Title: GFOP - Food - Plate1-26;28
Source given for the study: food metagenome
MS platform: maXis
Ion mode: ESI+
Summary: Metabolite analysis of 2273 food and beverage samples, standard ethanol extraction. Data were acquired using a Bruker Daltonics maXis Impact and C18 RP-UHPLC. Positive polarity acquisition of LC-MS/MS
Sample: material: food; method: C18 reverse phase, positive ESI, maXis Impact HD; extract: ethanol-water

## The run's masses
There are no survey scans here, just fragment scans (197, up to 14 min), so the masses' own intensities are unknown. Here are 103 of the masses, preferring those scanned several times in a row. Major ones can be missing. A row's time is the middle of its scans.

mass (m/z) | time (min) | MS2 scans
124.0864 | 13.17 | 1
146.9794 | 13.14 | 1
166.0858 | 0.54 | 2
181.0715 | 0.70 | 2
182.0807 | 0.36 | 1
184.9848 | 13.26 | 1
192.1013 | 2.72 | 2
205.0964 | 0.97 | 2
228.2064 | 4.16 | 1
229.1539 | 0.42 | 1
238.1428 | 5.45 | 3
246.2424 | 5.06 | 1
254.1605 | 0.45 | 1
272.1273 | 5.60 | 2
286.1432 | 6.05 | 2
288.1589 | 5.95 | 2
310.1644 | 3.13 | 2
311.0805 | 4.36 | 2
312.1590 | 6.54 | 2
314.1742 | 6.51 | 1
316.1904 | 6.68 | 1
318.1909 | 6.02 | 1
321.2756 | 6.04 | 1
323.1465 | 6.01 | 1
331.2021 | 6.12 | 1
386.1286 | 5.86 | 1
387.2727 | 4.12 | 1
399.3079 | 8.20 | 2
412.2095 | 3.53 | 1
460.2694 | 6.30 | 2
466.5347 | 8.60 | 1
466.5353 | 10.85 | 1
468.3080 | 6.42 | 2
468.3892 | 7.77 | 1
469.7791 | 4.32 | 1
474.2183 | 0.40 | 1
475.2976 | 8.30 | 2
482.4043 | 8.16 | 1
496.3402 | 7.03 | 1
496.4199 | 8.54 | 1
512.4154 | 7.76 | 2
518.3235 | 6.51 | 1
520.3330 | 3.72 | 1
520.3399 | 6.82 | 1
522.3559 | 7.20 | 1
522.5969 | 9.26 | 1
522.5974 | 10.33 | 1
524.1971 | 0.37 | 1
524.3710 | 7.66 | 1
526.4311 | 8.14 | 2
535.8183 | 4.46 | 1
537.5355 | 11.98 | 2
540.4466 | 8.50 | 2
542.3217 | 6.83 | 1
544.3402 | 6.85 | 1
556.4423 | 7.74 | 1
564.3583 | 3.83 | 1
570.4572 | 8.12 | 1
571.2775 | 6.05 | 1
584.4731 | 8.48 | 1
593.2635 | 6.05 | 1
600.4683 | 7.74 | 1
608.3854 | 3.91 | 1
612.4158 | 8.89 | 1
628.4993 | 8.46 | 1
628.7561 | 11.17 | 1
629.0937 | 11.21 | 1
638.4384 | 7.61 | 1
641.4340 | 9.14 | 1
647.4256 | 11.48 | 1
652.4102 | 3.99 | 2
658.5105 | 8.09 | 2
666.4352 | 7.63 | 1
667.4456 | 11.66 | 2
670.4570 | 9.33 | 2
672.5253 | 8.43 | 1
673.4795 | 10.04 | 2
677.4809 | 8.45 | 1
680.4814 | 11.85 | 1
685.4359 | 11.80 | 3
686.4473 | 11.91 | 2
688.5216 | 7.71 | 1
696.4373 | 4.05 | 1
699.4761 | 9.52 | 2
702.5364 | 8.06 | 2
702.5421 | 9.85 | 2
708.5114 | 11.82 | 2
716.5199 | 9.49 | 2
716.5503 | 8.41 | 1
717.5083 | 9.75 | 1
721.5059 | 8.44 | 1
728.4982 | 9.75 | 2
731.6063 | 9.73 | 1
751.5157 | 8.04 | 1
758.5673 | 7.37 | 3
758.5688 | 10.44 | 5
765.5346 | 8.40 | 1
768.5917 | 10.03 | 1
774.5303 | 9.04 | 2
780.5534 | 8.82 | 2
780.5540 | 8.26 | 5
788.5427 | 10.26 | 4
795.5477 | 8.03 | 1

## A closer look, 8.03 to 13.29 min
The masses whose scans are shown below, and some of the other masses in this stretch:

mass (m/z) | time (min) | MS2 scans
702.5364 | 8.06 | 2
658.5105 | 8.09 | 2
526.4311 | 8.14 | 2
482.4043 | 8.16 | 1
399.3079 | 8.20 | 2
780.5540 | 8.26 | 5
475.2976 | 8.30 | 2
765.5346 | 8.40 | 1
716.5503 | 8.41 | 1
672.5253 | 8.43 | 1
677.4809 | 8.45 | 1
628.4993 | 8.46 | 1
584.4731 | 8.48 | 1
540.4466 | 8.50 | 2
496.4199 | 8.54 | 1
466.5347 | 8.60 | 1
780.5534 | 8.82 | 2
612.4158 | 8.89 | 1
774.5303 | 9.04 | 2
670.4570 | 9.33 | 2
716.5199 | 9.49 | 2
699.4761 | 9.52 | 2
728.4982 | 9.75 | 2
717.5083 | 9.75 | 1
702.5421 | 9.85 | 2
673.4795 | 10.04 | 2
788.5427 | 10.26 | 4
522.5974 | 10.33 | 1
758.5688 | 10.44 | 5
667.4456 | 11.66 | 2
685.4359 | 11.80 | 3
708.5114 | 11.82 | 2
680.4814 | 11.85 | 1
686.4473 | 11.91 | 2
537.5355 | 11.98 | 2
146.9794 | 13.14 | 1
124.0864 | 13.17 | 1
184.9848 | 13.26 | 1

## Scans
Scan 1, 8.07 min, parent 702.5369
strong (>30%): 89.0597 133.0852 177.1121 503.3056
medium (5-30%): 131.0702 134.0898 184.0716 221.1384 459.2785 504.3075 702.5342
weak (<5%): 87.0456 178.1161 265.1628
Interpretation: Tentative composition C35H76NO12+.
Chance of each structure for C35H72O12 [M+NH4]+: CCCCCCCCCCCCCOCCOCCOCCOCCOCCOCCOCCOCCOCCOCCOCCO: 26%; CCCCCCCCCCCC(C)OCCOCCOCCOCCOCCOCCOCCOCCOCCOCCOCCO (in silico): 4%; not listed: 70%
Annotated peaks: 89.0597 C4H9O2+; 131.0702 C6H11O3+; 133.0852 C6H13O3+; 177.1121 C8H17O4+; 221.1384 C10H21O5+; 265.1628 C12H25O6+; 459.2785 C20H43O11+; 503.3056 C22H47O12+; 702.5342 precursor

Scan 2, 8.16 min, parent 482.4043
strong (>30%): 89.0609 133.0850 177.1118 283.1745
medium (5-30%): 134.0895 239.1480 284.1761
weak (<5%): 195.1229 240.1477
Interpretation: Likely formula C25H52O7 ([M+NH4]+, ion C25H56NO7+). Likely class: Organooxygen compounds.
Chance of each structure for C25H52O7 [M+NH4]+: CCCCCCCCCCCCCOCCOCCOCCOCCOCCOCCO: 24%; CCCCCCCCCCCC(C)OCCOCCOCCOCCOCCOCCO (in silico): 8%; not listed: 68%
Annotated peaks: 195.1229 C8H19O5+; 239.1480 C10H23O6+; 283.1745 C12H27O7+

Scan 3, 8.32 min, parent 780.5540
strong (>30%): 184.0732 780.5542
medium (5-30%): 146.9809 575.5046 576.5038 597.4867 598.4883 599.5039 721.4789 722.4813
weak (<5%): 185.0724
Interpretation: Tentative composition C42H80NNaO8P+. Likely class: Glycerophospholipids.
Annotated peaks: 146.9809 C2H5NaO4P+; 721.4789 C39H71NaO8P+; 722.4813 C39H72NaO8P+•; 780.5542 precursor

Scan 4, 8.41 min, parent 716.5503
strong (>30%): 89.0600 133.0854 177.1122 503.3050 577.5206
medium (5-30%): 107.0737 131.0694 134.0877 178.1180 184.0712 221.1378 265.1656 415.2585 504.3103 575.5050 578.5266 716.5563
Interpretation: Likely formula C36H74O12 ([M+NH4]+, ion C36H78NO12+). Likely class: Organooxygen compounds.
Chance of each structure for C36H74O12 [M+NH4]+: CCCCCCCCCCCCCCOCCOCCOCCOCCOCCOCCOCCOCCOCCOCCOCCO: 46%; not listed: 54%
Annotated peaks: 89.0600 C4H9O2+; 131.0694 C6H11O3+; 133.0854 C6H13O3+; 177.1122 C8H17O4+; 221.1378 C10H21O5+; 265.1656 C12H25O6+; 503.3050 C22H47O12+; 716.5563 precursor

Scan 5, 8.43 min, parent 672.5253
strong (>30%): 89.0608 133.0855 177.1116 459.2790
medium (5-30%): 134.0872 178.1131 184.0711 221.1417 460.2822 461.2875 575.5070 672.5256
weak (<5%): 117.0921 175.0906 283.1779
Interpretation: Likely formula C34H70O11 ([M+NH4]+, ion C34H74NO11+). Likely class: Organooxygen compounds. A better scan would help confirm this.
Chance of each structure for C34H70O11 [M+NH4]+: CCCCCCCCCCCCCCOCCOCCOCCOCCOCCOCCOCCOCCOCCOCCO: 35%; not listed: 65%
Annotated peaks: 89.0608 C4H9O2+; 133.0855 C6H13O3+; 177.1116 C8H17O4+; 459.2790 C20H43O11+; 672.5256 precursor

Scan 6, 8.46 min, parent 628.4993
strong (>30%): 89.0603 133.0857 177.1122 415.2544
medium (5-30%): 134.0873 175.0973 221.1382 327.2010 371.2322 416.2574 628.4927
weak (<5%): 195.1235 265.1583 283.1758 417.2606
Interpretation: Likely formula C32H66O10 ([M+NH4]+, ion C32H70NO10+). Likely class: Organooxygen compounds.
Chance of each structure for C32H66O10 [M+NH4]+: CCCCCCCCCCCCCCOCCOCCOCCOCCOCCOCCOCCOCCOCCO: 29%; CCCCCCCCCCCCC(C)OCCOCCOCCOCCOCCOCCOCCOCCOCCO (in silico): 4%; not listed: 67%
Annotated peaks: 89.0603 C4H9O2+; 133.0857 C6H13O3+; 175.0973 C8H15O4+; 177.1122 C8H17O4+; 195.1235 C8H19O5+; 221.1382 C10H21O5+; 265.1583 C19H21O+; 283.1758 C12H27O7+; 327.2010 C14H31O8+; 415.2544 C18H39O10+; 628.4927 precursor

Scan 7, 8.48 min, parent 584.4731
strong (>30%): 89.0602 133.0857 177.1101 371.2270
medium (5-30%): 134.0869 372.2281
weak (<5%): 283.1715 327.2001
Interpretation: Tentatively CCCCCCCCCCCCCCOCCOCCOCCOCCOCCOCCOCCOCCO or a related isomer (C30H62O9, [M+NH4]+). Likely class: Organooxygen compounds.
Annotated peaks: 89.0602 C4H9O2+; 133.0857 C6H13O3+; 327.2001 C14H31O8+; 371.2270 C16H35O9+

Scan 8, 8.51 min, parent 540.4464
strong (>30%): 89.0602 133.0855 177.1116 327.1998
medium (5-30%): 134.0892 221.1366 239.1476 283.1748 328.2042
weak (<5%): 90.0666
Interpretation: Likely formula C28H58O8 ([M+NH4]+, ion C28H62NO8+). Likely class: Organooxygen compounds.
Chance of each structure for C28H58O8 [M+NH4]+: CCCCCCCCCCCCCCOCCOCCOCCOCCOCCOCCOCCO: 51%; CCCCCCCCCCCCC(C)OCCOCCOCCOCCOCCOCCOCCO (in silico): 3%; not listed: 46%
Annotated peaks: 239.1476 C10H23O6+; 283.1748 C12H27O7+; 327.1998 C14H31O8+

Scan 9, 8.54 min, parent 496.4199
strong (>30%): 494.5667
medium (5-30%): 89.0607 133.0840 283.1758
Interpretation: Tentative composition C26H58NO7+. A better scan would help confirm this. Some main peaks are unassigned, so the spectrum may be mixed.

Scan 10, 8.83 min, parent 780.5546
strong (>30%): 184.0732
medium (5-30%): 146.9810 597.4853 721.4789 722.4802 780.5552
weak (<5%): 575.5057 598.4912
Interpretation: Tentative composition C42H80NNaO8P+. Likely class: Glycerophospholipids.
Annotated peaks: 146.9810 C2H5NaO4P+; 721.4789 C39H71NaO8P+; 780.5552 precursor

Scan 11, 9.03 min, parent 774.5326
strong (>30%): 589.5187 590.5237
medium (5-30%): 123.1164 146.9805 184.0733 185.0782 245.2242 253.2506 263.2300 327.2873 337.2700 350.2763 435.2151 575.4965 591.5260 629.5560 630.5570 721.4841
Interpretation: Likely formula C41H76NO10P ([M+H]+, ion C41H77NO10P+). Likely class: Glycerophospholipids.
Annotated peaks: 123.1164 C9H15+; 146.9805 C3HNO6+•; 184.0733 C5H15NO4P+; 253.2506 C17H33O+; 327.2873 C20H39O3+; 435.2151 C20H36O8P+; 589.5187 C38H69O4+; 721.4841 C41H70O8P+

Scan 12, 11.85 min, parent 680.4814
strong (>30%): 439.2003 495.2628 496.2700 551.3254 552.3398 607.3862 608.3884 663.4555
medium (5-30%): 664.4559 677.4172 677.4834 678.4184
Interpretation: Tentative composition C42H67NO4P+. Likely class: Organic phosphoric acids and derivatives.
Annotated peaks: 439.2003 C26H32O4P+; 495.2628 C30H40O4P+; 496.2700 C30H41O4P+•; 551.3254 C34H48O4P+; 552.3398 C34H49O4P+•; 607.3862 C38H56O4P+; 663.4555 C42H64O4P+

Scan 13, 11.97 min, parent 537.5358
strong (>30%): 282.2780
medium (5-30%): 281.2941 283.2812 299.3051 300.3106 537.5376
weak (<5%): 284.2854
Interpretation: Tentatively N-[2-(hexadecanoylamino)ethyl]hexadecanamide, CCCCCCCCCCCCCCCC(=O)NCCNC(=O)CCCCCCCCCCCCCCC or a related isomer (C34H68N2O2, [M+H]+). Likely class: Fatty Acyls.
Annotated peaks: 281.2941 C18H37N2+; 282.2780 C18H36NO+; 299.3051 C18H39N2O+; 537.5376 precursor

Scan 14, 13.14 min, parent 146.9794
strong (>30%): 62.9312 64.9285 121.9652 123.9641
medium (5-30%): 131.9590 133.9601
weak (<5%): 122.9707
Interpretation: Reads as inorganic or metal-containing ion.

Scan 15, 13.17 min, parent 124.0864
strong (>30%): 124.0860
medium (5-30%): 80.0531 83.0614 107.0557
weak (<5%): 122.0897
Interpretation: Ion formula C6H10N3+; adduct and structure open.

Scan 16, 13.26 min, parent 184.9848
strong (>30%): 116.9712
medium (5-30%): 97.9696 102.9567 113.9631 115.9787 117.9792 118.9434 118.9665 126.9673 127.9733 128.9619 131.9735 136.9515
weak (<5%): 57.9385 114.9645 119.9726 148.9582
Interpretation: Reads as inorganic or metal-containing ion.

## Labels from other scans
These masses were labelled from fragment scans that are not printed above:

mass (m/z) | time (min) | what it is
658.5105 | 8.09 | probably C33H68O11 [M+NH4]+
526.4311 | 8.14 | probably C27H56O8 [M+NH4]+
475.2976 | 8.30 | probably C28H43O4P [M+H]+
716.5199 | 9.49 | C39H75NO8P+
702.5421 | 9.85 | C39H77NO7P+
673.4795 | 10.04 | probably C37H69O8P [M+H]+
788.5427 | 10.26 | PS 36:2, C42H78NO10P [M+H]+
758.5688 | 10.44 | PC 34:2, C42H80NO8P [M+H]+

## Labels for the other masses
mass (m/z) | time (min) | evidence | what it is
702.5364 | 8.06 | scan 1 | tentatively C35H76NO12+
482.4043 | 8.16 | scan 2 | probably C25H52O7 [M+NH4]+
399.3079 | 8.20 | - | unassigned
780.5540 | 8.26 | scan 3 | tentatively C42H80NNaO8P+
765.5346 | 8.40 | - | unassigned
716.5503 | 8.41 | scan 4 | probably C36H74O12 [M+NH4]+, in a PEG-type series, so probably a contaminant
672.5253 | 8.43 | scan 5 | probably C34H70O11 [M+NH4]+, in a PEG-type series, so probably a contaminant
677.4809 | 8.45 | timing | probably [M+Na]+ of the molecule that gives 672.5253 (C34H70O11), in a PEG-type series, so probably a contaminant
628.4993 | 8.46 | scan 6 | probably C32H66O10 [M+NH4]+, in a PEG-type series, so probably a contaminant
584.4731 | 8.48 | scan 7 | tentatively CCCCCCCCCCCCCCOCCOCCOCCOCCOCCOCCOCCOCCO or an isomer, C30H62O9 [M+NH4]+, usually a lab contaminant
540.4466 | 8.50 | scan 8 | probably C28H58O8 [M+NH4]+, in a PEG-type series, so probably a contaminant
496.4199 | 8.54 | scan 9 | tentatively C26H58NO7+ (the spectrum may be mixed), in a PEG-type series, so probably a contaminant
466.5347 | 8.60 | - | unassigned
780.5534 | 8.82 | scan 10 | tentatively C42H80NNaO8P+
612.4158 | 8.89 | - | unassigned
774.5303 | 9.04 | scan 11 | probably C41H76NO10P [M+H]+
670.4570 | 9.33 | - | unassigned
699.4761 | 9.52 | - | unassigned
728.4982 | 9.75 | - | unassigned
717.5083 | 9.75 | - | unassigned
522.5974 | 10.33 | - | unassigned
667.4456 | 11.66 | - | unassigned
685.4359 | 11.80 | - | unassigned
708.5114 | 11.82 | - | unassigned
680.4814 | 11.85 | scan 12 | tentatively C42H67NO4P+
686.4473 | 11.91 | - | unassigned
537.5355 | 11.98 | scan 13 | tentatively N-[2-(hexadecanoylamino)ethyl]hexadecanamide or an isomer, C34H68N2O2 [M+H]+, usually a lab contaminant
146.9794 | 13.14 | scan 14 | probably an inorganic or metal-containing ion
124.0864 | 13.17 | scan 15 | probably C6H10N3+
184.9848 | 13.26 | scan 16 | probably an inorganic or metal-containing ion

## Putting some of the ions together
- At 8.43 min, 2 masses probably come from one molecule, C34H70O11, in a PEG-type series, so probably a contaminant: 672.5253 [M+NH4]+ and 677.4809 [M+Na]+.